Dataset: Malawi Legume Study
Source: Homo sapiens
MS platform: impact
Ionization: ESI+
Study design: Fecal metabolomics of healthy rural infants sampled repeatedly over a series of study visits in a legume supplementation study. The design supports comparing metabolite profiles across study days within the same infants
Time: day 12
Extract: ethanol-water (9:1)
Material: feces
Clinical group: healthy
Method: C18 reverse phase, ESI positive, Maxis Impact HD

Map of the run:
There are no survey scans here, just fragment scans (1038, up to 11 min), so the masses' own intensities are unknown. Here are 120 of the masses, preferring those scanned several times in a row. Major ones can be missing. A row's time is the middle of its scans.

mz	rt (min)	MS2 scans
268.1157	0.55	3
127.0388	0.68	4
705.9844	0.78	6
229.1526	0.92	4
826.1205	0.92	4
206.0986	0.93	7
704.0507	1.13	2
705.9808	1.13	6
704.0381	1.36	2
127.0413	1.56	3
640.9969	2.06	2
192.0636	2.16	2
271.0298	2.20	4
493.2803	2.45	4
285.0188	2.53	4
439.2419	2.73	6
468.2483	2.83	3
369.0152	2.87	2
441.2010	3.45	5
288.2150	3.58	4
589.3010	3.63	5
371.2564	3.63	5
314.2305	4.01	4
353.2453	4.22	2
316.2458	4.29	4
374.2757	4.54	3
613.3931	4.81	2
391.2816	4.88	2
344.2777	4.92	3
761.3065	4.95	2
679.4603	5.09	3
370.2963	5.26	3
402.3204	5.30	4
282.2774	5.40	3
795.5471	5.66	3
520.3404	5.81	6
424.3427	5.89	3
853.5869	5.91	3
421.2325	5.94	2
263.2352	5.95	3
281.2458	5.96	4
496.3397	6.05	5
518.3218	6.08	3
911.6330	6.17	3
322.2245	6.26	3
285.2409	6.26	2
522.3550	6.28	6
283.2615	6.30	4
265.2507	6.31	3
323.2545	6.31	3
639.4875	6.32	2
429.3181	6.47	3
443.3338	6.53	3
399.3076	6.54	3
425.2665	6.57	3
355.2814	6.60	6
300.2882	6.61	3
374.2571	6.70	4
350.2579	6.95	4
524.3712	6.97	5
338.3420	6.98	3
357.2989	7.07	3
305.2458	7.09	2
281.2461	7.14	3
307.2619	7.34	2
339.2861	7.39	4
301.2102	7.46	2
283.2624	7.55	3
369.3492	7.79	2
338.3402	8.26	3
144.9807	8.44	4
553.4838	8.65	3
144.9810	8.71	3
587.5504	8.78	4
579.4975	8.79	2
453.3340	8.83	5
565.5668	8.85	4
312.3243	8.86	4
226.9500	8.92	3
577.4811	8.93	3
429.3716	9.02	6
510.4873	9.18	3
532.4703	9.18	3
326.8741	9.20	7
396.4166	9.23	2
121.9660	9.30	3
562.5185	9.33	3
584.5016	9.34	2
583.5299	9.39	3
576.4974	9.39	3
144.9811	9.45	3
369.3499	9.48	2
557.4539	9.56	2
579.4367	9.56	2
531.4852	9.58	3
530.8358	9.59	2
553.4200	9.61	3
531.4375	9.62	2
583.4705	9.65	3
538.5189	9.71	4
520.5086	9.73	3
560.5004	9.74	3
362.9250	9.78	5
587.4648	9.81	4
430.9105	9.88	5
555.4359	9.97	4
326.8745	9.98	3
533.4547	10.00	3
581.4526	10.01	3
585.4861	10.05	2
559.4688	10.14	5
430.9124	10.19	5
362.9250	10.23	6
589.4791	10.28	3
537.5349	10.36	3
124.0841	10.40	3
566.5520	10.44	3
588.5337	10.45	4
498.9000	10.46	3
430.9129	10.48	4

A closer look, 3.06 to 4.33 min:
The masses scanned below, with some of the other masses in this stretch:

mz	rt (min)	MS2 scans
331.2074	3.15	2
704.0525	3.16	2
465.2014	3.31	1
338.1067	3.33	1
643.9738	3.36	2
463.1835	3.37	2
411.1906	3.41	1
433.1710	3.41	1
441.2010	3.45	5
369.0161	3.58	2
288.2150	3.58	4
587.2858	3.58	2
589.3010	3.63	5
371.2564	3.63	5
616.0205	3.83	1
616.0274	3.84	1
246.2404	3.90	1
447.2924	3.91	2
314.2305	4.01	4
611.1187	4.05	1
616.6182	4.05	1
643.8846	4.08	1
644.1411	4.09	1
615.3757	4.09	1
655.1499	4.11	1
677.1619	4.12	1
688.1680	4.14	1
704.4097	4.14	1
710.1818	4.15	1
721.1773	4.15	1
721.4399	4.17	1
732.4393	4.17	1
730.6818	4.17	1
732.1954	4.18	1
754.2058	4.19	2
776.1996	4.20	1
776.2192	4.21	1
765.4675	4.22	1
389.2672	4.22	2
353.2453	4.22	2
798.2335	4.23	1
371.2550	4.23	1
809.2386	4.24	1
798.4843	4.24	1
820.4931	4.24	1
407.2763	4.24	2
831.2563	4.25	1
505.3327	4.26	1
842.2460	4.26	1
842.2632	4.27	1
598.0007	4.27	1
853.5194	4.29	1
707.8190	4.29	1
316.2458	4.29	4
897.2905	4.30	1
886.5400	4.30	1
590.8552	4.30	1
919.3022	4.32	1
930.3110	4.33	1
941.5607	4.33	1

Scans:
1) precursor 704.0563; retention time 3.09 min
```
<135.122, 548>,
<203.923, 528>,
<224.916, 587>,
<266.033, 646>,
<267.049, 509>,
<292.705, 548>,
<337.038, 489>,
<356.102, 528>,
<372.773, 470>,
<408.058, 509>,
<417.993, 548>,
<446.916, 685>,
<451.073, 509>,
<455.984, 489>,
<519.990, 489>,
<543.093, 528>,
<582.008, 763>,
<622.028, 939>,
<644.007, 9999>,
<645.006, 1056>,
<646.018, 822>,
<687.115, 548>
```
Unassigned.

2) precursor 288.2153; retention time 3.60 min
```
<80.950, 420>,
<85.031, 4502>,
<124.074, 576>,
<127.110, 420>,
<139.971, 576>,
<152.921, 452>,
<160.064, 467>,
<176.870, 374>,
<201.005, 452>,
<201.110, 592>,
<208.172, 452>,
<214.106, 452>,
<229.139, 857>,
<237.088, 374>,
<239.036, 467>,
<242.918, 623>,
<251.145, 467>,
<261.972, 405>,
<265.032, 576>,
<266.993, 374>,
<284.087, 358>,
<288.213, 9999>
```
Ion formula C15H30NO4+; adduct and structure open.

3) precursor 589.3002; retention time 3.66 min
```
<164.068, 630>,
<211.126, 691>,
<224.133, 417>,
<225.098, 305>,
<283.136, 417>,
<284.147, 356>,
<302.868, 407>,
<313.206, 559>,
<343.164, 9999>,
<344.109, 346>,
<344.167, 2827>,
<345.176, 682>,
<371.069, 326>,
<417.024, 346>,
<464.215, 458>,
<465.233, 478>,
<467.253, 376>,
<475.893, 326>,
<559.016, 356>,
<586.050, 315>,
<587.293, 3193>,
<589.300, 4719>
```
Tentatively C=CC1=C(C)C(CC2=NC(=Cc3[nH]c(CC4NC(=O)C(C)=C4CC)c(C)c3CCC(=O)O)C(CCC(=O)O)=C2C)NC1=O (C33H40N4O6, [M+H]+).
Assigned peaks: 313.206 = C11H29N4O6+ | 343.164 = C19H23N2O4+ | 345.176 = C14H25N4O6+ | 464.215 = C26H30N3O5+ | 465.233 = C27H33N2O5+
Structure candidates for C33H40N4O6 [M+H]+, most likely first: C=CC1=C(C)C(CC2=NC(=Cc3[nH]c(CC4NC(=O)C(C)=C4CC)c(C)c3CCC(=O)O)C(CCC(=O)O)=C2C)NC1=O (0.54) | something else (0.46)

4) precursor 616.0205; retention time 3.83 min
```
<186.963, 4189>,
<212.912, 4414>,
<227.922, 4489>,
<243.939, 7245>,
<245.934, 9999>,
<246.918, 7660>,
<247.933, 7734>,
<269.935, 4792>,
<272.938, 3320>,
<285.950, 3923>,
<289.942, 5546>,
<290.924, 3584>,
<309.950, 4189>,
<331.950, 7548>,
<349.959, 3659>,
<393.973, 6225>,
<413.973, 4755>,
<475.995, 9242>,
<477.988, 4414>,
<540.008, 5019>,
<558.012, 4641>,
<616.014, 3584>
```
Likely inorganic or metal-containing ion. This scan alone may not settle the call.

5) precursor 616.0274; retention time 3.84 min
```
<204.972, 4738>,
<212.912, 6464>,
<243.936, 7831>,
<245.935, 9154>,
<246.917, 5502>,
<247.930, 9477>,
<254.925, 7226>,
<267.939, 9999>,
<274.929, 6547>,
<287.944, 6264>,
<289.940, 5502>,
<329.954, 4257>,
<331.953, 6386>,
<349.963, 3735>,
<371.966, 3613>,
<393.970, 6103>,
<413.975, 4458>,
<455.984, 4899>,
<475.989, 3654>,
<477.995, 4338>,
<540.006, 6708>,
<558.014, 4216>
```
Likely inorganic or metal-containing ion.

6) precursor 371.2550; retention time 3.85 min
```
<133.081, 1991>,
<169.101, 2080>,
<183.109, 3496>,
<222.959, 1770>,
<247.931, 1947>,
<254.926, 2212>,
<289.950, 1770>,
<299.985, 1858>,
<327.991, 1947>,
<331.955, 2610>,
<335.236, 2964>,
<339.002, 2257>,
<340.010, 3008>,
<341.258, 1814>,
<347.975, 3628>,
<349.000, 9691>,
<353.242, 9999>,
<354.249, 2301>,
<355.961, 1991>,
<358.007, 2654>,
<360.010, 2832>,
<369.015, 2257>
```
Ion formula C24H35O3+; adduct and structure open. This scan alone may not settle the call. Much of the strong signal is not assigned to this ion.

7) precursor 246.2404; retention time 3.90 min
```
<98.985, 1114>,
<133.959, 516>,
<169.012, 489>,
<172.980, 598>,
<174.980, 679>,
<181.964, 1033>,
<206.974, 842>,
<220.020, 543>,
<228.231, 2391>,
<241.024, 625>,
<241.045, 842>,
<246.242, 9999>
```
Ion formula C14H32NO2+; adduct and structure open. This scan alone may not settle the call.

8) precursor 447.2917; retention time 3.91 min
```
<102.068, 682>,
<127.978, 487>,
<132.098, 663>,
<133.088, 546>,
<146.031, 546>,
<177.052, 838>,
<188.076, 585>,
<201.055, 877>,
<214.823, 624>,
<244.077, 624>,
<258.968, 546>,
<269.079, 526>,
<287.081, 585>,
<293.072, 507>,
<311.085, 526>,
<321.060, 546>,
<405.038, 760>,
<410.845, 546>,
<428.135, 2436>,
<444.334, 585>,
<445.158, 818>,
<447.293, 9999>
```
Ion formula probably C21H44NaO8+. Another ion of the same compound would help confirm this.

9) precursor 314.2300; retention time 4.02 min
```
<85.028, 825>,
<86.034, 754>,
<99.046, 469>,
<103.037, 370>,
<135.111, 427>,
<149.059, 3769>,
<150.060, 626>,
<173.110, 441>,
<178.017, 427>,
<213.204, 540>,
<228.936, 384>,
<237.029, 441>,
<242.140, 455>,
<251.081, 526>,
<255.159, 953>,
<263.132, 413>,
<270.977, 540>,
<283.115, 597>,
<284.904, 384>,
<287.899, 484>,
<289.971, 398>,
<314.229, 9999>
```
Ion formula probably C17H32NO4+. This scan alone may not settle the call.

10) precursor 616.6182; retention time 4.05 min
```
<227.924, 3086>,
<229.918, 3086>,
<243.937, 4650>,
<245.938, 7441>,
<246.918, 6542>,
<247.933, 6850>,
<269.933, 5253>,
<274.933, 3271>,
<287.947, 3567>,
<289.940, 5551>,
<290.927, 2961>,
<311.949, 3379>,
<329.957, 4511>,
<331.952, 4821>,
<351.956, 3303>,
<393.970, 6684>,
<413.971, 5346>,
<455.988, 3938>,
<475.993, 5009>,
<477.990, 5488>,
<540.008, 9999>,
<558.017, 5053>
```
Likely inorganic or metal-containing ion.

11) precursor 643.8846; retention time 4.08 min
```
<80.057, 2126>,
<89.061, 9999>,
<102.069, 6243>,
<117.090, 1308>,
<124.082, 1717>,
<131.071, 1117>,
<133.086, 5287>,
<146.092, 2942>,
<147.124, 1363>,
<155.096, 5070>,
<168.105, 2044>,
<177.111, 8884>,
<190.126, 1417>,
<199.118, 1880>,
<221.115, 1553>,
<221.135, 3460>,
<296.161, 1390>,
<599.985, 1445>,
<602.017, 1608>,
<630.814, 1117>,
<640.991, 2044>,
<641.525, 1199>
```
By mass alone: 147.124 C5H15N4O+, 89.061 C4H9O2+.

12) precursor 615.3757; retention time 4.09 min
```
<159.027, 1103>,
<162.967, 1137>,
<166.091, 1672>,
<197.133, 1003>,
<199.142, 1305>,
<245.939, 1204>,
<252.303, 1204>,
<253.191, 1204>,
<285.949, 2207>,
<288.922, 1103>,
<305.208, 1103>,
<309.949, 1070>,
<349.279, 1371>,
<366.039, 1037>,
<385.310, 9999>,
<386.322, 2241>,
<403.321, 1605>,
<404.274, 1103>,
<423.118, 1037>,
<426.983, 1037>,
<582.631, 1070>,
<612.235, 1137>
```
Ion formula C32H55O11+; adduct and structure open. This scan alone may not settle the call. Much of the strong signal is not assigned to this ion.

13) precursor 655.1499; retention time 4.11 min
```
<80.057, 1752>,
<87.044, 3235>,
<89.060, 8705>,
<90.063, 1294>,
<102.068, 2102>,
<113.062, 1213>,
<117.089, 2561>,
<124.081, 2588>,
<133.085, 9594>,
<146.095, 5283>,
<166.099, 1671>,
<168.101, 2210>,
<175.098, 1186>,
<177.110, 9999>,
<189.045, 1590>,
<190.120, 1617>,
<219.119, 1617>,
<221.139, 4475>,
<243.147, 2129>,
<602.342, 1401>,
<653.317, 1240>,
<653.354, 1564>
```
By mass alone: 89.060 C4H9O2+, 87.044 C4H7O2+.

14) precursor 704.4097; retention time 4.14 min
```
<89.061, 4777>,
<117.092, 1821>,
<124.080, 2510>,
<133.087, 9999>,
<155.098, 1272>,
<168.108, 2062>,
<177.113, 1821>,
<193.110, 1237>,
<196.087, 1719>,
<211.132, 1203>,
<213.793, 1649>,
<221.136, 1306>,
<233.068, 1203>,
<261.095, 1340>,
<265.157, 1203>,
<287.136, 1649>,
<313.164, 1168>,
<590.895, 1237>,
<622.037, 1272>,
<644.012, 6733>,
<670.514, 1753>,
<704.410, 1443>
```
By mass alone: 117.092 C6H13O2+, 89.061 C4H9O2+.

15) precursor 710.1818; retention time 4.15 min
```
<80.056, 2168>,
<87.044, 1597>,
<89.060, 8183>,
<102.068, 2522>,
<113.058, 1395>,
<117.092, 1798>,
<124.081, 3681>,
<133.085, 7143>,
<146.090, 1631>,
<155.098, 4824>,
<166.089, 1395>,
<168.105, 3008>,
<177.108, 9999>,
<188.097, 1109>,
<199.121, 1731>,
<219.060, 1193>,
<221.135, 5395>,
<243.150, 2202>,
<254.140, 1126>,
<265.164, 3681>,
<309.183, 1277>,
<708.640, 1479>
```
By mass alone: 117.092 C6H13O2+, 89.060 C4H9O2+, 87.044 C4H7O2+.

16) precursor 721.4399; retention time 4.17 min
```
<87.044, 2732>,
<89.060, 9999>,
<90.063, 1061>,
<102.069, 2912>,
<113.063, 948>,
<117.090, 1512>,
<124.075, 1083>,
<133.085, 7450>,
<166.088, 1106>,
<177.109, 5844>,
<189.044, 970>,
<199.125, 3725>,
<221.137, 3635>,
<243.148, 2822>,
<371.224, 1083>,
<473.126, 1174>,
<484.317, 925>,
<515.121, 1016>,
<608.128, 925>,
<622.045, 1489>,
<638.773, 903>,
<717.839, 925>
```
Ion formula probably C36H65O14+. This scan alone may not settle the call.
Assigned peaks: 87.044 = C4H7O2+ | 89.060 = C4H9O2+ | 117.090 = C6H13O2+ | 133.085 = C6H13O3+ | 221.137 = C10H21O5+

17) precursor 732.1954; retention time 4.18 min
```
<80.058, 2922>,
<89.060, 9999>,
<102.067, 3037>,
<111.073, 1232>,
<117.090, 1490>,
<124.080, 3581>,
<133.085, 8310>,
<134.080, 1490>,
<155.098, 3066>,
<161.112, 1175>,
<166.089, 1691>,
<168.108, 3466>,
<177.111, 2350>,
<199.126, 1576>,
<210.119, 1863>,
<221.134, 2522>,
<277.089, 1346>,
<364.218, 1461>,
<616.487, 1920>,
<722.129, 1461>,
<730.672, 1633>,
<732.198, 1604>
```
Ion formula probably C37H34NO15+. This scan alone may not settle the call.

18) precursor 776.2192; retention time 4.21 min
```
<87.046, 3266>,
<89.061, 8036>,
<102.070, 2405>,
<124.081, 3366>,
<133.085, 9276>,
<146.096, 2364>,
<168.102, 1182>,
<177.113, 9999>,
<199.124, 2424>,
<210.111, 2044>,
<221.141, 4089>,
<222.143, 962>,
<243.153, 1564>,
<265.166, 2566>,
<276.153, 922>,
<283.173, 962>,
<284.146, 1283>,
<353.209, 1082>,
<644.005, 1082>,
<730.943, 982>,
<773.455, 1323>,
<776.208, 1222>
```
Ion formula probably C32H42NO21+. This scan alone may not settle the call.
Assigned peaks: 89.061 = C4H9O2+ | 133.085 = C6H13O3+ | 168.102 = C9H14NO2+ | 177.113 = C8H17O4+ | 210.111 = C11H16NO3+ | 265.166 = C12H25O6+ | 283.173 = C12H27O7+ | 353.209 = C23H29O3+

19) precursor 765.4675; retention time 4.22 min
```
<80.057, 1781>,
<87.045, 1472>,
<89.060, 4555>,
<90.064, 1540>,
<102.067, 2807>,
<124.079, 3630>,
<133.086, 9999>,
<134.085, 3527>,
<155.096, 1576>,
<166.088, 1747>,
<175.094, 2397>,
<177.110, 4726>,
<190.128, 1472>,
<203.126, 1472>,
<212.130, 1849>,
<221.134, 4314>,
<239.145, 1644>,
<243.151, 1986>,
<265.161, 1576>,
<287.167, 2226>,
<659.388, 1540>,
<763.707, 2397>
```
By mass alone: 89.060 C4H9O2+, 87.045 C4H7O2+.

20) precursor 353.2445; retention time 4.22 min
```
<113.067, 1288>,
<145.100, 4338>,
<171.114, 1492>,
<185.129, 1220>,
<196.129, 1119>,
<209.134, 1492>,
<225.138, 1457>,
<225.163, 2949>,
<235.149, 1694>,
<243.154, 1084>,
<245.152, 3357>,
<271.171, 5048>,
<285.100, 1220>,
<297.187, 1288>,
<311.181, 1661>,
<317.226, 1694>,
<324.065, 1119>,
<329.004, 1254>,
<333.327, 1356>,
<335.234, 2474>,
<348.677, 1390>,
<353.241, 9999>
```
Ranked ion formulas (unconfirmed): C24H33O2+ 0.88; C19H33N2O4+ 0.10. Under C24H33O2+: assigned ions: 335.234 C24H31O+, 317.226 C24H29+, 297.187 C20H25O2+, 271.171 C18H23O2+, 245.152 C16H21O2+, 235.149 C18H19+, 225.163 C17H21+, 209.134 C16H17+, 145.100 C11H13+. Neutral losses: H2O to 335.234, 2 H2O to 317.226.

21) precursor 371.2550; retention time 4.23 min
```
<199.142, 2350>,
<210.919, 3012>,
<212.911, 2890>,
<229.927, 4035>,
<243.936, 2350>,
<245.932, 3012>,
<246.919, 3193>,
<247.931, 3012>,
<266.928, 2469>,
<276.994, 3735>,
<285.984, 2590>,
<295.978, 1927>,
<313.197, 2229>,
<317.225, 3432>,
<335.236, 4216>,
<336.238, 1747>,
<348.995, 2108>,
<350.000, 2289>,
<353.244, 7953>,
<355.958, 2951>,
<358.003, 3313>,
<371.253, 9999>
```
Ion formula C24H35O3+; adduct and structure open. This scan alone may not settle the call. Much of the strong signal is not assigned to this ion.

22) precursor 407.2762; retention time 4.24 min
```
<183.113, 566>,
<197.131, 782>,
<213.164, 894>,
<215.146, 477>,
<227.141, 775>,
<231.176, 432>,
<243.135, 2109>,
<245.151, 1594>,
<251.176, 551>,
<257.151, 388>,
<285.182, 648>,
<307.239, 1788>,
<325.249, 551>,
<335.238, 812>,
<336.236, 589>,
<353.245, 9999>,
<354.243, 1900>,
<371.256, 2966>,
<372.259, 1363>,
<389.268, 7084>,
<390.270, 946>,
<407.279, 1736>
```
Tentatively 3-alpha-7-beta-12-keto, CC(CCC(=O)O)C1CCC2C3C(O)CC4CC(O)CCC4(C)C3CC(=O)C12C (C24H38O5, [M+H]+). Class: Steroids and steroid derivatives.
Assigned peaks: 197.131 = C15H17+ | 213.164 = C16H21+ | 231.176 = C16H23O+ | 245.151 = C16H21O2+ | 307.239 = C23H31+ | 325.249 = C23H33O+ | 335.238 = C24H31O+ | 353.245 = C24H33O2+ (loss of 3 H2O) | 371.256 = C24H35O3+ (loss of 2 H2O) | 389.268 = C24H37O4+ (loss of H2O) | 407.279 = precursor
Structure candidates for C24H38O5 [M+H]+, most likely first: 3-alpha-7-beta-12-keto, CC(CCC(=O)O)C1CCC2C3C(O)CC4CC(O)CCC4(C)C3CC(=O)C12C (0.56) | 3alpha,12beta-Dihydroxy-11-oxo-5beta-cholan-24-oic Acid, CC(CCC(=O)O)C1CCC2C3CCC4CC(O)CCC4(C)C3C(=O)C(O)C12C (0.05) | CC(CCC(=O)O)C1CC(=O)C2C3CCC4CC(O)CCC4(C)C3CC(O)C12C (0.04) | something else (0.35)

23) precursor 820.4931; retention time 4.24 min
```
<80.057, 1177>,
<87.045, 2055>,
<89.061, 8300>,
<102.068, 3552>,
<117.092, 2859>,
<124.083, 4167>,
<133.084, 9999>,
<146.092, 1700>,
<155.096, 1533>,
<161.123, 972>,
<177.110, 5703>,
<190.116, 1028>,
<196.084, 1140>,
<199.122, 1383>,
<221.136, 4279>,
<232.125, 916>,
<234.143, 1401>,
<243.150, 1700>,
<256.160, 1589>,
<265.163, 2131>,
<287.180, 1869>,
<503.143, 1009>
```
By mass alone: 117.092 C6H13O2+, 87.045 C4H7O2+.

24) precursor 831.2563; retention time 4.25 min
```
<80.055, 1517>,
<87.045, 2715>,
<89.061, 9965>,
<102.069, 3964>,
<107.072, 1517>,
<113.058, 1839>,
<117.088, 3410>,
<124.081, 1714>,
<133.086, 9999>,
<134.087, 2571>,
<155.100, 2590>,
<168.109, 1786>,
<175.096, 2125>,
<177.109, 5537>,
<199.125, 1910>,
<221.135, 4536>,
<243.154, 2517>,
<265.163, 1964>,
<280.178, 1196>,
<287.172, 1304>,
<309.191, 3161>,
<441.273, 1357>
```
By mass alone: 89.061 C4H9O2+, 87.045 C4H7O2+.

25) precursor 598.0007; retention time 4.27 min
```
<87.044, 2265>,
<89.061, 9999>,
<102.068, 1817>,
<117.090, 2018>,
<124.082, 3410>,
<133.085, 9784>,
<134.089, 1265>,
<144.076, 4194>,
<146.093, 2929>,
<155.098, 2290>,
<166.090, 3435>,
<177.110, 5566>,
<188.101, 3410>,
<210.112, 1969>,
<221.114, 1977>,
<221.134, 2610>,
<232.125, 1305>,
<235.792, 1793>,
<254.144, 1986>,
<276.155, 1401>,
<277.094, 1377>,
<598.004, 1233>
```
By mass alone: 89.061 C4H9O2+, 87.044 C4H7O2+.

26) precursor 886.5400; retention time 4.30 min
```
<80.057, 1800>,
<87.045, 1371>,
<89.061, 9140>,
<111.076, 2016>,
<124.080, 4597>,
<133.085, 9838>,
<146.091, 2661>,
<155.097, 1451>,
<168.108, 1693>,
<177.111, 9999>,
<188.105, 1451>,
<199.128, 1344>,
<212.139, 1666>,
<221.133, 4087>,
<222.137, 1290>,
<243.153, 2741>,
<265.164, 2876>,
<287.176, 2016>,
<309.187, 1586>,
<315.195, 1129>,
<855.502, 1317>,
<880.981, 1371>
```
Neutral losses: CH5N to 855.502. By mass alone: 89.061 C4H9O2+, 87.045 C4H7O2+.

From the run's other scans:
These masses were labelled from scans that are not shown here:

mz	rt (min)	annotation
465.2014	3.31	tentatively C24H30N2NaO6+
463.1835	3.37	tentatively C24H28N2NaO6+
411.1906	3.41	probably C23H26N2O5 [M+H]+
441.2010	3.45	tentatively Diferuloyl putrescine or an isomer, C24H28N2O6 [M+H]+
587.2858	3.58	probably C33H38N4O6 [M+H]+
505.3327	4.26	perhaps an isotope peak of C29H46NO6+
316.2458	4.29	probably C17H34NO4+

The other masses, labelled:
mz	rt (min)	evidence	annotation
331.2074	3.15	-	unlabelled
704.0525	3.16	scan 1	unlabelled
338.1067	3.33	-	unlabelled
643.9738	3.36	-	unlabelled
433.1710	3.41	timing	probably [M+Na]+ of the molecule that gives 411.1906 (C23H26N2O5)
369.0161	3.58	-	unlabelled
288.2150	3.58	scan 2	probably C15H30NO4+
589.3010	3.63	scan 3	tentatively C=CC1=C(C)C(CC2=NC(=Cc3[nH]c(CC4NC(=O)C(C)=C4CC)c(C)c3CCC(=O)O)C(CCC(=O)O)=C2C)NC1=O, C33H40N4O6 [M+H]+
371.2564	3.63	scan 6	probably C24H35O3+ (the spectrum may be mixed)
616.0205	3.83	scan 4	probably an inorganic or metal-containing ion
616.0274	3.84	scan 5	probably an inorganic or metal-containing ion
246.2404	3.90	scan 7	probably C14H32NO2+
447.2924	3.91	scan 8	tentatively C21H44NaO8+
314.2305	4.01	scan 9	tentatively C17H32NO4+
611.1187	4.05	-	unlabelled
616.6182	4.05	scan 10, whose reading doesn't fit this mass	unlabelled
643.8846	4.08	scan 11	unlabelled
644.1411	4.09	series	probably a PEG-type polymer or detergent, one of a series 44.026 Da apart in neutral mass
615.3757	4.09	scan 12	probably C32H55O11+ (the spectrum may be mixed)
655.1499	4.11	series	probably a PEG-type polymer or detergent, one of a series 44.026 Da apart in neutral mass
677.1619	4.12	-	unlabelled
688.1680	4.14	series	probably a PEG-type polymer or detergent, one of a series 44.026 Da apart in neutral mass
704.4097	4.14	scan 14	unlabelled
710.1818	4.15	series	probably a PEG-type polymer or detergent, one of a series 44.026 Da apart in neutral mass
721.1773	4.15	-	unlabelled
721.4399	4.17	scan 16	tentatively C36H65O14+
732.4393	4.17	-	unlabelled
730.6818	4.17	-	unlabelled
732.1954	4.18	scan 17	tentatively C37H34NO15+, in a PEG-type series, so probably a contaminant
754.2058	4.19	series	probably a PEG-type polymer or detergent, one of a series 44.026 Da apart in neutral mass
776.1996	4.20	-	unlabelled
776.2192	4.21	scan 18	tentatively C32H42NO21+, in a PEG-type series, so probably a contaminant
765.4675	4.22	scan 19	unlabelled
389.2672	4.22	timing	probably [M+H-H2O]+ of the molecule that gives 407.2763 (tentatively 3-alpha-7-beta-12-keto)
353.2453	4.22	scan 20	unlabelled
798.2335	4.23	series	probably a PEG-type polymer or detergent, one of a series 44.026 Da apart in neutral mass
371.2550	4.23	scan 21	probably C24H35O3+ (the spectrum may be mixed)
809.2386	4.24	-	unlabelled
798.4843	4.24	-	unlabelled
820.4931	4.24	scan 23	unlabelled
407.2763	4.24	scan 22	tentatively 3-alpha-7-beta-12-keto, C24H38O5 [M+H]+
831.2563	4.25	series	probably a PEG-type polymer or detergent, one of a series 44.026 Da apart in neutral mass
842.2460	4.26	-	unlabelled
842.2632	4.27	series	probably a PEG-type polymer or detergent, one of a series 44.026 Da apart in neutral mass
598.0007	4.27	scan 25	unlabelled
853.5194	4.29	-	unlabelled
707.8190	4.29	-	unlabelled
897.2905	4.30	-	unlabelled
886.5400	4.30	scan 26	unlabelled
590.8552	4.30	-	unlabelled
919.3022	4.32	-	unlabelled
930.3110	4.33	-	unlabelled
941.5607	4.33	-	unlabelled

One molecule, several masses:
- At 3.41 min, 2 masses probably come from one molecule, C23H26N2O5: 411.1906 [M+H]+ and 433.1710 [M+Na]+.
- At 4.24 min, 2 masses probably come from one molecule, tentatively 3-alpha-7-beta-12-keto (C24H38O5): 407.2763 [M+H]+ and 389.2672 [M+H-H2O]+.